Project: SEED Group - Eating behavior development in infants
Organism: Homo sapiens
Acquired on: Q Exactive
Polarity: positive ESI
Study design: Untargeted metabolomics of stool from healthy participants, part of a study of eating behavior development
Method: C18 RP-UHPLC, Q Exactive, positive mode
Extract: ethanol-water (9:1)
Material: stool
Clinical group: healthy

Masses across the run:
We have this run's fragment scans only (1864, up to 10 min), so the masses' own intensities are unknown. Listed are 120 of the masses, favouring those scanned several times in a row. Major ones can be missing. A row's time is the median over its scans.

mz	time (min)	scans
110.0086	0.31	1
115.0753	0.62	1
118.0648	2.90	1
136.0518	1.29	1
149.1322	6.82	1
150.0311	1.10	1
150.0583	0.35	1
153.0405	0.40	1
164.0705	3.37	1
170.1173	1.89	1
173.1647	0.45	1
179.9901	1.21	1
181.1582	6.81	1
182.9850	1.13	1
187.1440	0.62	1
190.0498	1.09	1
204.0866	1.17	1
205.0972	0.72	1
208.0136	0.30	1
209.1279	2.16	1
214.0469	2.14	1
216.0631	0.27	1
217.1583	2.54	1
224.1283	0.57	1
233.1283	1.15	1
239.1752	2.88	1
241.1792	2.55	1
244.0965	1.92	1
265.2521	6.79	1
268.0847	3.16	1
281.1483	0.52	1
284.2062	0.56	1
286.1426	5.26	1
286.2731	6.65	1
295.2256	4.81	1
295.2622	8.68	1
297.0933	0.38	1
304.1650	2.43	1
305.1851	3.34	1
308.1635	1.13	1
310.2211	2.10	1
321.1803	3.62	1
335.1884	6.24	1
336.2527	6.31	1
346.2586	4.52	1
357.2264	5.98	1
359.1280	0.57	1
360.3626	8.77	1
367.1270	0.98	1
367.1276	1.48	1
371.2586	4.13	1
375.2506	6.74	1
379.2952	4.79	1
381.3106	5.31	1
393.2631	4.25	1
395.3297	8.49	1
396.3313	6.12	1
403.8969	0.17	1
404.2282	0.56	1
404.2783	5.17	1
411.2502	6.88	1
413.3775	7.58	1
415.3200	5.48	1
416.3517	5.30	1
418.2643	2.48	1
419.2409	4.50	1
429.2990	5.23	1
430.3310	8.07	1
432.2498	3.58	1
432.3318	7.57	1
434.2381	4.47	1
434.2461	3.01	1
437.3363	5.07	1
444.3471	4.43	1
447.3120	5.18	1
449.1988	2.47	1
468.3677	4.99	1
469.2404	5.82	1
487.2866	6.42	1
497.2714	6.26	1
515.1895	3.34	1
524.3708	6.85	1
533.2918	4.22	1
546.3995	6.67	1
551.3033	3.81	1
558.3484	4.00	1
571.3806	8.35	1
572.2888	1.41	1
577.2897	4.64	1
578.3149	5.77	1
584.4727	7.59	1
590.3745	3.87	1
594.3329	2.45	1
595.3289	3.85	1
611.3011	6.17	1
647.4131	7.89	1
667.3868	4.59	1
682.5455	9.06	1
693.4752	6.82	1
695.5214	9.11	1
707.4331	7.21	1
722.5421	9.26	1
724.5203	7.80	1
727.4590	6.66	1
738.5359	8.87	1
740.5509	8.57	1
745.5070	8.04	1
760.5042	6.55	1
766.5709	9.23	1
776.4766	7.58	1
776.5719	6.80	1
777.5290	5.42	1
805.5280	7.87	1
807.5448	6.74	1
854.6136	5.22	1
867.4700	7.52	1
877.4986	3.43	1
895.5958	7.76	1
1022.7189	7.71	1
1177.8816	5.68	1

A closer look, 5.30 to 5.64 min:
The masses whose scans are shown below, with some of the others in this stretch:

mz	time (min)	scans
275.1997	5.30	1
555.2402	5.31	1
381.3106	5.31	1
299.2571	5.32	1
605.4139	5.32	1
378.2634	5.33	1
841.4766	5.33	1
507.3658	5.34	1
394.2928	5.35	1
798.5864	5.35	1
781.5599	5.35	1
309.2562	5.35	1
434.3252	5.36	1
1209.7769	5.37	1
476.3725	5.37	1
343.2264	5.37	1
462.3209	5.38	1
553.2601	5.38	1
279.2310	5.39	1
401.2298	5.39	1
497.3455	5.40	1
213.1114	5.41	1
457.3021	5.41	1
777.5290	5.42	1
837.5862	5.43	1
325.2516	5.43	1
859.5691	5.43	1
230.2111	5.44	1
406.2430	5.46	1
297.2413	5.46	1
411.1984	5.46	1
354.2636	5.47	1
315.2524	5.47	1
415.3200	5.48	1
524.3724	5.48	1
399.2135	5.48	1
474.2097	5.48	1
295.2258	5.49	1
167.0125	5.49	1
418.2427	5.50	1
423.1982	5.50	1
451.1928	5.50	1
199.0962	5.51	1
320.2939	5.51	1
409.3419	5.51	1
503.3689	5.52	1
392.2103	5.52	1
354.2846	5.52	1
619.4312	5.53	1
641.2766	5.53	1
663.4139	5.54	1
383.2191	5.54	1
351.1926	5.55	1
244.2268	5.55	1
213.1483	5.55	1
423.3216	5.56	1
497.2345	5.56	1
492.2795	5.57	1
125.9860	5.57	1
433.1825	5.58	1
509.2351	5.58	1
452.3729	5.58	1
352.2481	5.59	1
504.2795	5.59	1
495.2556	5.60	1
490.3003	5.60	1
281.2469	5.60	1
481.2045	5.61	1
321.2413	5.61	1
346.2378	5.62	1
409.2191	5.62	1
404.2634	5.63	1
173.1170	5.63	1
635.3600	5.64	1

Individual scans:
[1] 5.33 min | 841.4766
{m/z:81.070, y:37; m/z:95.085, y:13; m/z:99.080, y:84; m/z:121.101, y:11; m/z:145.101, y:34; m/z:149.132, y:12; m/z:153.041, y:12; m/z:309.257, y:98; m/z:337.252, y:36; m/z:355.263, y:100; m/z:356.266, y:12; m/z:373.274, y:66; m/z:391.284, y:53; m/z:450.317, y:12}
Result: Likely formula C38H74O18 ([M+Na]+, ion C38H74NaO18+). Another ion of the same compound would help confirm this.
Peak formulas, by exact mass: 81.070 C6H9+ | 95.085 C7H11+ | 99.080 C6H11O+ | 121.101 C9H13+ | 145.101 C11H13+ | 149.132 C11H17+ | 309.257 C23H33+ | 337.252 C24H33O+ | 355.263 C24H35O2+ | 373.274 C24H37O3+

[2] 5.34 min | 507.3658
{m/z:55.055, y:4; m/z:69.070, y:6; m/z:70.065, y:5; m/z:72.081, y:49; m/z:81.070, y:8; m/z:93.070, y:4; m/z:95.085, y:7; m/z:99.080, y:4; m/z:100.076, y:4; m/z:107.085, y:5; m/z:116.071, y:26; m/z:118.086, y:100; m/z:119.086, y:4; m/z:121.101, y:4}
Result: Fragments with one fitting formula: 118.086 C5H12NO2+, 116.071 C5H10NO2+, 95.085 C7H11+, 81.070 C6H9+, 72.081 C4H10N+, 69.070 C5H9+. No confident formula. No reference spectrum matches.

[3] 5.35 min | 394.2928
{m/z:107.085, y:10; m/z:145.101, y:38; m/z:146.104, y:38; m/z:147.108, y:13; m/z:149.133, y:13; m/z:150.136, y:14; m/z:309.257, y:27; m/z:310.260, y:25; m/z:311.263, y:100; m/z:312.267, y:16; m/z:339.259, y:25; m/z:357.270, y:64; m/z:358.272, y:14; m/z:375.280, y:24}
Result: Fragments with one fitting formula: 149.133 C11H17+, 145.101 C11H13+, 107.085 C8H11+. No confident formula. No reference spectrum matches.

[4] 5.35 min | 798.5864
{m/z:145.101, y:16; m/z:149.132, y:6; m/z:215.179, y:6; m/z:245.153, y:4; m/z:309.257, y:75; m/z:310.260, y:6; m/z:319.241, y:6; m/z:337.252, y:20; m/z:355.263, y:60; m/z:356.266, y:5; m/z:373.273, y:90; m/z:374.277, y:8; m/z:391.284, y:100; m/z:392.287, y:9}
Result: [2M+NH4]+ of C24H38O4; probably 12-Ketolithocholic acid, CC(CCC(=O)O)C1CCC2C3CCC4CC(O)CCC4(C)C3CC(=O)C12C or a near isomer. Class: Steroids and steroid derivatives. Another ion of the same compound would help confirm this.
Peak formulas, by exact mass: 145.101 C11H13+ | 149.132 C11H17+ | 215.179 C16H23+ | 309.257 C23H33+ | 319.241 C24H31+ | 337.252 C24H33O+ | 355.263 C24H35O2+ | 373.273 C24H37O3+ | 391.284 C24H39O4+

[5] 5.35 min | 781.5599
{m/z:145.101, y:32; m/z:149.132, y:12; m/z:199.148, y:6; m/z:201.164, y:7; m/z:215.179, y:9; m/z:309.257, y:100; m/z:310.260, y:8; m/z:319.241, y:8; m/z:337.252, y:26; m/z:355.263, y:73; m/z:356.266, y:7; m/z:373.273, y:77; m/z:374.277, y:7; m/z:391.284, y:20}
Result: Elutes with scan 4, and together they fit one molecule, C24H38O4, as [2M+NH4]+ there and [2M+H]+ here. The ion is then C48H77O8+.
Peak formulas, by exact mass: 145.101 C11H13+ | 149.132 C11H17+ | 199.148 C15H19+ | 201.164 C15H21+ | 215.179 C16H23+ | 309.257 C23H33+ | 319.241 C24H31+ | 337.252 C24H33O+ | 355.263 C24H35O2+ | 373.273 C24H37O3+ | 391.284 C24H39O4+

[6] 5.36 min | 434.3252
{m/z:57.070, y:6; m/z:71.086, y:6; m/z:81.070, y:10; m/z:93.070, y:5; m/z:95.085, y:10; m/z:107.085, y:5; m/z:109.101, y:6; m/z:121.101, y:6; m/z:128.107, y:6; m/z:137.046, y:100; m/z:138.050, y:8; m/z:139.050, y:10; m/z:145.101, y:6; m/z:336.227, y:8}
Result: Ion formula probably C26H44NO4+. A better scan would help confirm this.

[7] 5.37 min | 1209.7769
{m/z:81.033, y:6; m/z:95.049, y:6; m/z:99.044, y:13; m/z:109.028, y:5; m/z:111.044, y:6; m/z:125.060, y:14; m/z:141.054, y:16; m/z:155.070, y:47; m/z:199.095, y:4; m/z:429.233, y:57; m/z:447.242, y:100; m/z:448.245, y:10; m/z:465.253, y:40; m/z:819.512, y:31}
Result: Fragments with one fitting formula: 155.070 C8H11O3+, 125.060 C7H9O2+, 95.049 C6H7O+, 81.033 C5H5O+. No confident formula. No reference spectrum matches.

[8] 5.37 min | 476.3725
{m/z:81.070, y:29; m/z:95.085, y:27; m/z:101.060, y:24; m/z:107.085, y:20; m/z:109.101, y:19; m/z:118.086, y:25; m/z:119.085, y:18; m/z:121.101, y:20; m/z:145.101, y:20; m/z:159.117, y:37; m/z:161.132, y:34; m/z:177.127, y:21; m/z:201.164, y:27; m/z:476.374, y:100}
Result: Ion formula probably C29H50NO4+.
Peak formulas, by exact mass: 81.070 C6H9+ | 95.085 C7H11+ | 101.060 C5H9O2+ | 107.085 C8H11+ | 109.101 C8H13+ | 118.086 C5H12NO2+ | 119.085 C9H11+ | 121.101 C9H13+ | 145.101 C11H13+ | 159.117 C12H15+ | 161.132 C12H17+ | 177.127 C12H17O+ | 201.164 C15H21+ | 476.374 C29H50NO4+ precursor

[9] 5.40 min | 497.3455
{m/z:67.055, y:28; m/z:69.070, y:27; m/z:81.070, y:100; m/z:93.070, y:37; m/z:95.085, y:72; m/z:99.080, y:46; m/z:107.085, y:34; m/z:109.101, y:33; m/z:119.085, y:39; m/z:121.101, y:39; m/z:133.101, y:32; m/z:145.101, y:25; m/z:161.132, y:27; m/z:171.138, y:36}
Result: Fragments with one fitting formula: 161.132 C12H17+, 145.101 C11H13+, 133.101 C10H13+, 121.101 C9H13+, 119.085 C9H11+, 109.101 C8H13+, 107.085 C8H11+, 99.080 C6H11O+, 95.085 C7H11+, 93.070 C7H9+, 81.070 C6H9+, 69.070 C5H9+, 67.055 C5H7+. No confident formula. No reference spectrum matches.

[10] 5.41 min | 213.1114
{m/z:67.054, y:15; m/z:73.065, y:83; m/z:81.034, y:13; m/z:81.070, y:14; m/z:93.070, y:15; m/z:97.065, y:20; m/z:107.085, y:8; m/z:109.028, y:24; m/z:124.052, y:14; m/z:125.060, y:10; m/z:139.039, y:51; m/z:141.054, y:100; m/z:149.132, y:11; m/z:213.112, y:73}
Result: Likely formula C11H16O4 ([M+H]+, ion C11H17O4+).
Peak formulas, by exact mass: 67.054 C5H7+ | 73.065 C4H9O+ | 81.034 C5H5O+ | 81.070 C6H9+ | 93.070 C7H9+ | 97.065 C6H9O+ | 107.085 C8H11+ | 109.028 C6H5O2+ | 124.052 C7H8O2+• | 125.060 C7H9O2+ | 139.039 C7H7O3+ | 141.054 C7H9O3+ | 213.112 C11H17O4+ precursor

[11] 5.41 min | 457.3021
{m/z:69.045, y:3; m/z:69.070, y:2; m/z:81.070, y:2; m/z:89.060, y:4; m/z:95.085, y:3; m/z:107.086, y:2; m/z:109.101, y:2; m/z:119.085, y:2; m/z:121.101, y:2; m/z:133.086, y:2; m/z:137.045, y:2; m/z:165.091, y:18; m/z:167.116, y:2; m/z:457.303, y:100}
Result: Fragments with one fitting formula: 121.101 C9H13+, 119.085 C9H11+, 109.101 C8H13+, 107.086 C8H11+, 95.085 C7H11+, 89.060 C4H9O2+, 81.070 C6H9+, 69.070 C5H9+, 69.045 C3H5N2+. Commonly read as 89.060 (polyethylene glycol unit), though other structures fit. Candidate ion formulas, none certain: C22H41N4O6+ 0.11. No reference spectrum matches.

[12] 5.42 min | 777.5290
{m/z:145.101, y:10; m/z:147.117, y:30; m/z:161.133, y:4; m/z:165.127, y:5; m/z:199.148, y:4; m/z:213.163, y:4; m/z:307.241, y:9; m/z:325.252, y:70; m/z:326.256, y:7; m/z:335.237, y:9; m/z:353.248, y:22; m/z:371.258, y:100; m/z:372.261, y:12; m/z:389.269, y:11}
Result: Ion formula probably C48H73O8+.
Peak formulas, by exact mass: 145.101 C11H13+ | 147.117 C11H15+ | 161.133 C12H17+ | 165.127 C11H17O+ | 199.148 C15H19+ | 213.163 C16H21+ | 307.241 C23H31+ | 325.252 C23H33O+ | 335.237 C24H31O+ | 353.248 C24H33O2+ | 371.258 C24H35O3+ | 389.269 C24H37O4+

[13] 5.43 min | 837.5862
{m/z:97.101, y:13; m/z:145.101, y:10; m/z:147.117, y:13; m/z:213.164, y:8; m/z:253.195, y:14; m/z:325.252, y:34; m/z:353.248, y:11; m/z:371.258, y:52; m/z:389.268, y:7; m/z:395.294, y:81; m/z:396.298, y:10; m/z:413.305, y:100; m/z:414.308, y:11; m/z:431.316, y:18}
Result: Ion formula probably C51H81O9+.
Peak formulas, by exact mass: 97.101 C7H13+ | 145.101 C11H13+ | 147.117 C11H15+ | 213.164 C16H21+ | 253.195 C19H25+ | 325.252 C23H33O+ | 353.248 C24H33O2+ | 371.258 C24H35O3+ | 389.268 C24H37O4+ | 395.294 C27H39O2+ | 413.305 C27H41O3+ | 431.316 C27H43O4+

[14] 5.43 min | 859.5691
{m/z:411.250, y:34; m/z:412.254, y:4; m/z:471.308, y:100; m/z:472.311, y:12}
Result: Ion formula probably C51H80NaO9+. Another ion of the same compound would help confirm this.
Peak formulas, by exact mass: 411.250 C24H36NaO4+

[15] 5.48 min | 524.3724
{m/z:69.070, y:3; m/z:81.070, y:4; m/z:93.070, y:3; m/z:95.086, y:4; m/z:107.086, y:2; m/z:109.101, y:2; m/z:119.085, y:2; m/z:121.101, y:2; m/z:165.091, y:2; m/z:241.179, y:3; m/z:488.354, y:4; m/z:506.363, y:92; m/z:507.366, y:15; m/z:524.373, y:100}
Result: Ion formula probably C33H50NO4+.
Peak formulas, by exact mass: 81.070 C6H9+ | 95.086 C7H11+ | 488.354 C33H46NO2+ | 506.363 C33H48NO3+ | 524.373 C33H50NO4+ precursor

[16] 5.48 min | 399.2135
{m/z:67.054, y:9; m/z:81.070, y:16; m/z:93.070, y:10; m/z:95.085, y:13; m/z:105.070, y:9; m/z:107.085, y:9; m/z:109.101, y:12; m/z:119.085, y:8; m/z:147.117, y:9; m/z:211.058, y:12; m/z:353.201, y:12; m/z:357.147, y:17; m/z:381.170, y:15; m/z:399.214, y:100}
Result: Ion formula probably C22H32NaO5+.
Peak formulas, by exact mass: 67.054 C5H7+ | 81.070 C6H9+ | 93.070 C7H9+ | 95.085 C7H11+ | 105.070 C8H9+ | 107.085 C8H11+ | 109.101 C8H13+ | 119.085 C9H11+ | 147.117 C11H15+ | 211.058 C8H12NaO5+ | 399.214 C22H32NaO5+ precursor

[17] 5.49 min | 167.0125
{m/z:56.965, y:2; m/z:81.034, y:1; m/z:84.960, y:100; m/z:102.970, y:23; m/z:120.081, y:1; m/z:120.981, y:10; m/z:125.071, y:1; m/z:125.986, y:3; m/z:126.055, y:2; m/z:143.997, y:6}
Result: Likely calcium adduct ion: CaC5H7N2O2+.

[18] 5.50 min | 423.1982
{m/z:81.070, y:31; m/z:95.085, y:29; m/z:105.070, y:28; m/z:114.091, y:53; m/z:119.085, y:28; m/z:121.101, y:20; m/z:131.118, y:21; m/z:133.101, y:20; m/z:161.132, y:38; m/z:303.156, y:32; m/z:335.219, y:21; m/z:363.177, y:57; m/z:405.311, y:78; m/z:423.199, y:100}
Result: Mass differences fit C2H4O2 to 363.177. Fragments with one fitting formula: 161.132 C12H17+, 133.101 C10H13+, 131.118 C6H15N2O+, 121.101 C9H13+, 119.085 C9H11+, 114.091 C6H12NO+, 105.070 C8H9+, 95.085 C7H11+, 81.070 C6H9+. No confident formula. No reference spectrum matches.

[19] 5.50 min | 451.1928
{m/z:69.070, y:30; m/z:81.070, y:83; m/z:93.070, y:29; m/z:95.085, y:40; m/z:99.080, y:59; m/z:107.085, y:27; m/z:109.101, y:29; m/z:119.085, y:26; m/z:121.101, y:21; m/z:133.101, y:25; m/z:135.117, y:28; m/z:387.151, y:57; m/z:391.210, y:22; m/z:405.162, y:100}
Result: Fragments with one fitting formula: 135.117 C10H15+, 133.101 C10H13+, 121.101 C9H13+, 119.085 C9H11+, 109.101 C8H13+, 107.085 C8H11+, 99.080 C6H11O+, 95.085 C7H11+, 93.070 C7H9+, 81.070 C6H9+, 69.070 C5H9+. No confident formula. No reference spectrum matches.

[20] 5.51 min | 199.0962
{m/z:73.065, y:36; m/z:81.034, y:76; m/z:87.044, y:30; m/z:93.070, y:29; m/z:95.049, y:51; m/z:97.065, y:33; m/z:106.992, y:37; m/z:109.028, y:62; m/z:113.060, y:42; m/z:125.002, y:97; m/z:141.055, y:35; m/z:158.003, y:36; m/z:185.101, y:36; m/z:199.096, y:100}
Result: Likely formula C10H14O4 ([M+H]+, ion C10H15O4+).
Chance of each structure for C10H14O4 [M+H]+: 2-[5-(methoxymethyl)furan-2-yl]-1,3-dioxane, COCc1ccc(C2OCCCO2)o1 (0.23) | none of these (0.77)
Peak formulas, by exact mass: 73.065 C4H9O+ | 81.034 C5H5O+ | 87.044 C4H7O2+ | 93.070 C7H9+ | 95.049 C6H7O+ | 97.065 C6H9O+ | 109.028 C6H5O2+ | 113.060 C6H9O2+ | 141.055 C7H9O3+ | 199.096 C10H15O4+ precursor

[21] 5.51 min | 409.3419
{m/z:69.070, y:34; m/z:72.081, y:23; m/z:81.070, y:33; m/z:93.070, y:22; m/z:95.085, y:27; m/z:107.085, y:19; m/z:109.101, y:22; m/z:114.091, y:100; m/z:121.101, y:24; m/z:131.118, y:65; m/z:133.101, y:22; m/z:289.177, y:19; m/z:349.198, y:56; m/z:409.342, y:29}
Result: Likely formula C24H44N2O3 ([M+H]+, ion C24H45N2O3+).
Peak formulas, by exact mass: 69.070 C5H9+ | 72.081 C4H10N+ | 81.070 C6H9+ | 93.070 C7H9+ | 95.085 C7H11+ | 107.085 C8H11+ | 109.101 C8H13+ | 114.091 C6H12NO+ | 121.101 C9H13+ | 131.118 C6H15N2O+ | 133.101 C10H13+ | 409.342 C24H45N2O3+ precursor

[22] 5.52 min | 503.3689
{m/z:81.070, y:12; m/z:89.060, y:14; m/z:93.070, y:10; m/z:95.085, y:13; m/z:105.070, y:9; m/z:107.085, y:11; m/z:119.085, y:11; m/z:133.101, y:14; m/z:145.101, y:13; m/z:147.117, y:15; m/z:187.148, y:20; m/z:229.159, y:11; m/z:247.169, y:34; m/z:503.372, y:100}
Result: Fragments with one fitting formula: 147.117 C11H15+, 145.101 C11H13+, 133.101 C10H13+, 119.085 C9H11+, 107.085 C8H11+, 105.070 C8H9+, 95.085 C7H11+, 93.070 C7H9+, 89.060 C4H9O2+, 81.070 C6H9+. Commonly read as 89.060 (polyethylene glycol unit), though other structures fit. Candidate ion formulas, none certain: C26H51N2O7+ 0.41. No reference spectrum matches.

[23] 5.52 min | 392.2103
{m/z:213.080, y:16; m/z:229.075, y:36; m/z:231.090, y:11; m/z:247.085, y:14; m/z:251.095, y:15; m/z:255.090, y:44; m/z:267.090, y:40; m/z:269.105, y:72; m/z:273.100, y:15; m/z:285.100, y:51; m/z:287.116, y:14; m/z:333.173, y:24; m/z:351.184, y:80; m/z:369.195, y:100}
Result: Likely iron adduct ion: FeC18H37N2O2Na+.

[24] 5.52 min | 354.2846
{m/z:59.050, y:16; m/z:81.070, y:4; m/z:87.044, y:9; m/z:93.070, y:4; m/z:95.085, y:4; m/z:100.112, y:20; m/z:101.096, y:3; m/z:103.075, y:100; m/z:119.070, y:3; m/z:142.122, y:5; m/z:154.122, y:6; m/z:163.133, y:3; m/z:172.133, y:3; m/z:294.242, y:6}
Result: Likely formula C17H36O6 ([M+NH4]+, ion C17H40NO6+). Class: Organooxygen compounds.
Chance of each structure for C17H36O6 [M+NH4]+: CCCCOCCOCCOCOCCOCCOCCCC (0.23) | none of these (0.77)
Peak formulas, by exact mass: 59.050 C3H7O+ | 87.044 C4H7O2+ | 103.075 C5H11O2+ | 154.122 C9H16NO+

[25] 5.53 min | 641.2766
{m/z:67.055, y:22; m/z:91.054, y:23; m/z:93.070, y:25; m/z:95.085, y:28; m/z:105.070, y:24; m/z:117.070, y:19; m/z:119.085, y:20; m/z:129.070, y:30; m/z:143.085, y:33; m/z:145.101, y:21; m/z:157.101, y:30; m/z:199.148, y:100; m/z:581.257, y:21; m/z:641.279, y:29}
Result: Mass differences fit C2H4O2 to 581.257. Fragments with one fitting formula: 157.101 C12H13+, 145.101 C11H13+, 143.085 C11H11+, 129.070 C10H9+, 119.085 C9H11+, 117.070 C9H9+, 105.070 C8H9+, 95.085 C7H11+, 93.070 C7H9+, 91.054 C7H7+, 67.055 C5H7+. Commonly read as 91.054 (benzyl or tropylium), though other structures fit. Candidate ion formulas, none certain: C26H45N2O16+ 0.21; C31H45O14+ 0.16. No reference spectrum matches.

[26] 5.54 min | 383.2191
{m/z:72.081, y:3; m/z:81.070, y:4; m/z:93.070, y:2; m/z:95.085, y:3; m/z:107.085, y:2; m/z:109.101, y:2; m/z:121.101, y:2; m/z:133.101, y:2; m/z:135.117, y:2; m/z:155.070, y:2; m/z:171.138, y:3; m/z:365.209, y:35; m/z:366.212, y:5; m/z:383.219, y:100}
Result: Likely Iloprost, CC#CCC(C)C(O)C=CC1C(O)CC2CC(=CCCCC(=O)O)CC21 (C22H32O4, [M+Na]+).
Chance of each structure for C22H32O4 [M+Na]+: Iloprost, CC#CCC(C)C(O)C=CC1C(O)CC2CC(=CCCCC(=O)O)CC21 (0.78) | CC(O)(C#CC1C(O)CCC2C(=CCCC(=O)O)CC21)C1CCCCC1 (0.07) | O=C(O)CCCC=C1CC2C1CCC(O)C2C#CCC1(O)CCCCC1 (0.04) | none of these (0.11)
Peak formulas, by exact mass: 81.070 C6H9+ (*C(C)CC#CC) | 93.070 C7H9+ | 95.085 C7H11+ | 107.085 C8H11+ | 109.101 C8H13+ | 121.101 C9H13+ | 133.101 C10H13+ | 135.117 C10H15+ | 155.070 C8H11O3+ | 171.138 C10H19O2+ | 365.209 C22H30NaO3+ | 383.219 C22H32NaO4+ precursor

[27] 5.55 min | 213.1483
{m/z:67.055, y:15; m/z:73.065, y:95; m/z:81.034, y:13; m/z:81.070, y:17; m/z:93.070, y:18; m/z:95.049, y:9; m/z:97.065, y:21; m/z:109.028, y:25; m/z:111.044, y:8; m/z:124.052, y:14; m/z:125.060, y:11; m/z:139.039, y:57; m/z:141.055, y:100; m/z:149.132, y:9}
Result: Likely formula C12H20O3 ([M+H]+, ion C12H21O3+).
Peak formulas, by exact mass: 67.055 C5H7+ | 73.065 C4H9O+ | 81.034 C5H5O+ | 81.070 C6H9+ | 93.070 C7H9+ | 95.049 C6H7O+ | 97.065 C6H9O+ | 109.028 C6H5O2+ | 111.044 C6H7O2+ | 124.052 C7H8O2+• | 125.060 C7H9O2+ | 141.055 C7H9O3+ | 149.132 C11H17+

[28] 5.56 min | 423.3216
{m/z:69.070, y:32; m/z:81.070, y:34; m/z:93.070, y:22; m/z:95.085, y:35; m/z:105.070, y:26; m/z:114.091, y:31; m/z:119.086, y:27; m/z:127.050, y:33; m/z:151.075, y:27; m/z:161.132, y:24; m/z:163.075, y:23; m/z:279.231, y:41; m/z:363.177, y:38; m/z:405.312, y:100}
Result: Likely formula C24H42N2O4 ([M+H]+, ion C24H43N2O4+). A better scan would help confirm this.
Peak formulas, by exact mass: 69.070 C5H9+ | 81.070 C6H9+ | 93.070 C7H9+ | 95.085 C7H11+ | 105.070 C8H9+ | 114.091 C6H12NO+ | 119.086 C9H11+ | 127.050 C5H7N2O2+ | 151.075 C9H11O2+ | 161.132 C12H17+ | 163.075 C10H11O2+ | 279.231 C18H31O2+ | 405.312 C24H41N2O3+

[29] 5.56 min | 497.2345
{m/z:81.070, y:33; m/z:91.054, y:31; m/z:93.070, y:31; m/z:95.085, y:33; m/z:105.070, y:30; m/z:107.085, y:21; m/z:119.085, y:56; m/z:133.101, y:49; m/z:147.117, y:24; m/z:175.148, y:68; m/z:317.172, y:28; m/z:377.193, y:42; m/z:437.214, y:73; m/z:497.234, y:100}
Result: Mass differences fit C2H4O2 to 437.214, C6H12O6 to 317.172. Fragments with one fitting formula: 147.117 C11H15+, 133.101 C10H13+, 119.085 C9H11+, 107.085 C8H11+, 105.070 C8H9+, 95.085 C7H11+, 93.070 C7H9+, 91.054 C7H7+, 81.070 C6H9+. Commonly read as 91.054 (benzyl or tropylium), though other structures fit. Candidate ion formulas, none certain: C20H37N2O12+ 0.20; C23H38NaO10+ 0.09. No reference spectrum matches.

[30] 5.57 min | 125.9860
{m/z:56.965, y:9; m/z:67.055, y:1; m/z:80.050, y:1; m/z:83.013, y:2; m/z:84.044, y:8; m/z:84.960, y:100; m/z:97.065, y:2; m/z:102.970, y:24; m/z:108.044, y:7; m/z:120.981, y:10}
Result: Likely calcium adduct ion: CaC3H4NO2+.

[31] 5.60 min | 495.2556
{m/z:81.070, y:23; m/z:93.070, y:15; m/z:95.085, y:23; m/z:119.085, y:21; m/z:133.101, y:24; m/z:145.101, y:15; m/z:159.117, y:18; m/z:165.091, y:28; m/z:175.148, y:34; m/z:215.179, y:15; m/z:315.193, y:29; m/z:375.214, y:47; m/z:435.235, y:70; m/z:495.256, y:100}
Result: Likely formula C24H40O9 ([M+Na]+, ion C24H40NaO9+).
Peak formulas, by exact mass: 81.070 C6H9+ | 93.070 C7H9+ | 95.085 C7H11+ | 119.085 C9H11+ | 133.101 C10H13+ | 145.101 C11H13+ | 159.117 C12H15+ | 165.091 C10H13O2+ | 175.148 C13H19+ | 215.179 C16H23+ | 315.193 C18H28NaO3+ | 375.214 C20H32NaO5+ | 435.235 C22H36NaO7+ | 495.256 C24H40NaO9+ precursor

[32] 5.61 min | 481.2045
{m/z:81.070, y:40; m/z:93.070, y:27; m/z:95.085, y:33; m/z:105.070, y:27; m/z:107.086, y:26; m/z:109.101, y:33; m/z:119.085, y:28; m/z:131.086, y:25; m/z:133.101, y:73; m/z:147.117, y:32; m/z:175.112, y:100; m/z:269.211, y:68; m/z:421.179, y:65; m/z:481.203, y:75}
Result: Likely formula C22H34O10 ([M+Na]+, ion C22H34NaO10+).
Peak formulas, by exact mass: 81.070 C6H9+ | 93.070 C7H9+ | 95.085 C7H11+ | 105.070 C8H9+ | 107.086 C8H11+ | 109.101 C8H13+ | 119.085 C9H11+ | 131.086 C10H11+ | 133.101 C10H13+ | 147.117 C11H15+ | 175.112 C12H15O+ | 269.211 C16H29O3+ | 481.203 C22H34NaO10+ precursor

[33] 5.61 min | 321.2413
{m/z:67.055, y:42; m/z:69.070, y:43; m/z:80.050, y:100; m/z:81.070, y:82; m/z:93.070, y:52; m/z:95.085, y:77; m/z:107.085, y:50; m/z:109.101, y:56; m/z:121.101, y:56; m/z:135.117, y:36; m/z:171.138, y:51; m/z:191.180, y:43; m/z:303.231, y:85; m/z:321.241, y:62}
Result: Composition C20H33O3+; not identified further.
Peak formulas, by exact mass: 67.055 C5H7+ | 69.070 C5H9+ | 81.070 C6H9+ | 93.070 C7H9+ | 95.085 C7H11+ | 107.085 C8H11+ | 109.101 C8H13+ | 121.101 C9H13+ | 135.117 C10H15+ | 171.138 C10H19O2+ | 191.180 C14H23+ | 303.231 C20H31O2+ | 321.241 C20H33O3+ precursor

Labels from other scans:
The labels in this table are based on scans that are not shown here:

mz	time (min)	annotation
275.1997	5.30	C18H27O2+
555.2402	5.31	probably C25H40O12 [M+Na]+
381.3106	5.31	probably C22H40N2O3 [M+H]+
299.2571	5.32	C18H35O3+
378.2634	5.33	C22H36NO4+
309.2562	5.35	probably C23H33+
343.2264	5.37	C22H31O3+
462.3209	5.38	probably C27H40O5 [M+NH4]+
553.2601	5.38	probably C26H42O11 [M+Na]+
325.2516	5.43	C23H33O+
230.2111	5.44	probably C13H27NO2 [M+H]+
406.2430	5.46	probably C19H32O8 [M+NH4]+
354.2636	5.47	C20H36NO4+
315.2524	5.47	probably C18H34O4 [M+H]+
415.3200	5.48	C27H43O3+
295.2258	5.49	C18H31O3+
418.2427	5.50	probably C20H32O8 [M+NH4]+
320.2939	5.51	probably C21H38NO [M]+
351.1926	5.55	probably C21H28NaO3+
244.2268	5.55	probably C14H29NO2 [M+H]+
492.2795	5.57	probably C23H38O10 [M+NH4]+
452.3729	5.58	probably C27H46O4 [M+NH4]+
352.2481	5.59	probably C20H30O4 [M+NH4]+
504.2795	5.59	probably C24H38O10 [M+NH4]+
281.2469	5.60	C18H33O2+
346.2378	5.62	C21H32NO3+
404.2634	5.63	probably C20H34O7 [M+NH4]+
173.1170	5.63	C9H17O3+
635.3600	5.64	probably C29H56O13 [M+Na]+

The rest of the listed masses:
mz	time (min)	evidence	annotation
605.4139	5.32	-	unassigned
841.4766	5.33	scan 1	probably C38H74O18 [M+Na]+
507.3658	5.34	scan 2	unassigned
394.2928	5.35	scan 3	unassigned
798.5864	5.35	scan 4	likely 12-Ketolithocholic acid or an isomer, C24H38O4 [2M+NH4]+
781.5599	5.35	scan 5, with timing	probably [2M+H]+ of the molecule that gives 798.5864 (likely 12-Ketolithocholic acid or an isomer)
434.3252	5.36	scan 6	tentatively C26H44NO4+
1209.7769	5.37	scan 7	unassigned
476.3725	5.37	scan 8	tentatively C29H50NO4+
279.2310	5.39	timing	probably [M+H-2H2O]+ of the molecule that gives 315.2524 (C18H34O4)
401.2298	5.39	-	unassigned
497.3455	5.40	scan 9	unassigned
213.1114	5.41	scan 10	probably C11H16O4 [M+H]+
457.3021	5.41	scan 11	unassigned
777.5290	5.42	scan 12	tentatively C48H73O8+
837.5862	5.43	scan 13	tentatively C51H81O9+
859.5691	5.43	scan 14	tentatively C51H80NaO9+
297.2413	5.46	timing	probably [M+H-H2O]+ of the molecule that gives 315.2524 (C18H34O4)
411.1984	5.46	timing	probably [M+Na]+ of the molecule that gives 406.2430 (C19H32O8)
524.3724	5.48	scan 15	tentatively C33H50NO4+
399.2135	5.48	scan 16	tentatively C22H32NaO5+
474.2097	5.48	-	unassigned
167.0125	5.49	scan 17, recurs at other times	probably a calcium adduct ion (perhaps background, or a peak's tail)
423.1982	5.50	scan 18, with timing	probably [M+Na]+ of the molecule that gives 418.2427 (C20H32O8)
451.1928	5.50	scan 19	unassigned
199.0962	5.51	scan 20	probably C10H14O4 [M+H]+
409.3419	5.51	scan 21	probably C24H44N2O3 [M+H]+
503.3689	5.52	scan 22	unassigned
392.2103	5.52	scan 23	probably an iron adduct ion
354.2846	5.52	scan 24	probably C17H36O6 [M+NH4]+
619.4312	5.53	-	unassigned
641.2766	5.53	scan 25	unassigned
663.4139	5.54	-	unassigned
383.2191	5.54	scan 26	likely Iloprost, C22H32O4 [M+Na]+
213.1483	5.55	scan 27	probably C12H20O3 [M+H]+
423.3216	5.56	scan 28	probably C24H42N2O4 [M+H]+
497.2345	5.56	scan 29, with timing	probably [M+Na]+ of the molecule that gives 492.2795 (C23H38O10)
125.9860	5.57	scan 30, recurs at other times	probably a calcium adduct ion (perhaps background, or a peak's tail)
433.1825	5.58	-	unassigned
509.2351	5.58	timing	probably [M+Na]+ of the molecule that gives 504.2795 (C24H38O10)
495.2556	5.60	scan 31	probably C24H40O9 [M+Na]+
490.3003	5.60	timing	probably [M+NH4]+ of the molecule that gives 495.2556 (C24H40O9)
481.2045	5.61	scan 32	probably C22H34O10 [M+Na]+
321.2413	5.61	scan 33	C20H33O3+
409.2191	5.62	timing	probably [M+Na]+ of the molecule that gives 404.2634 (C20H34O7)

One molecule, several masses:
- At 5.35 min, 2 masses probably come from one molecule, likely 12-Ketolithocholic acid or an isomer (C24H38O4): 798.5864 [2M+NH4]+ and 781.5599 [2M+H]+.
- At 5.46 min, 2 masses probably come from one molecule, C19H32O8: 406.2430 [M+NH4]+ and 411.1984 [M+Na]+.
- At 5.47 min, 3 masses probably come from one molecule, C18H34O4: 315.2524 [M+H]+, 297.2413 [M+H-H2O]+ and 279.2310 [M+H-2H2O]+.
- At 5.50 min, 2 masses probably come from one molecule, C20H32O8: 418.2427 [M+NH4]+ and 423.1982 [M+Na]+.
- At 5.57 min, 2 masses probably come from one molecule, C23H38O10: 492.2795 [M+NH4]+ and 497.2345 [M+Na]+.
- At 5.59 min, 2 masses probably come from one molecule, C24H38O10: 504.2795 [M+NH4]+ and 509.2351 [M+Na]+.
- At 5.60 min, 2 masses probably come from one molecule, C24H40O9: 495.2556 [M+Na]+ and 490.3003 [M+NH4]+.
- At 5.63 min, 2 masses probably come from one molecule, C20H34O7: 404.2634 [M+NH4]+ and 409.2191 [M+Na]+.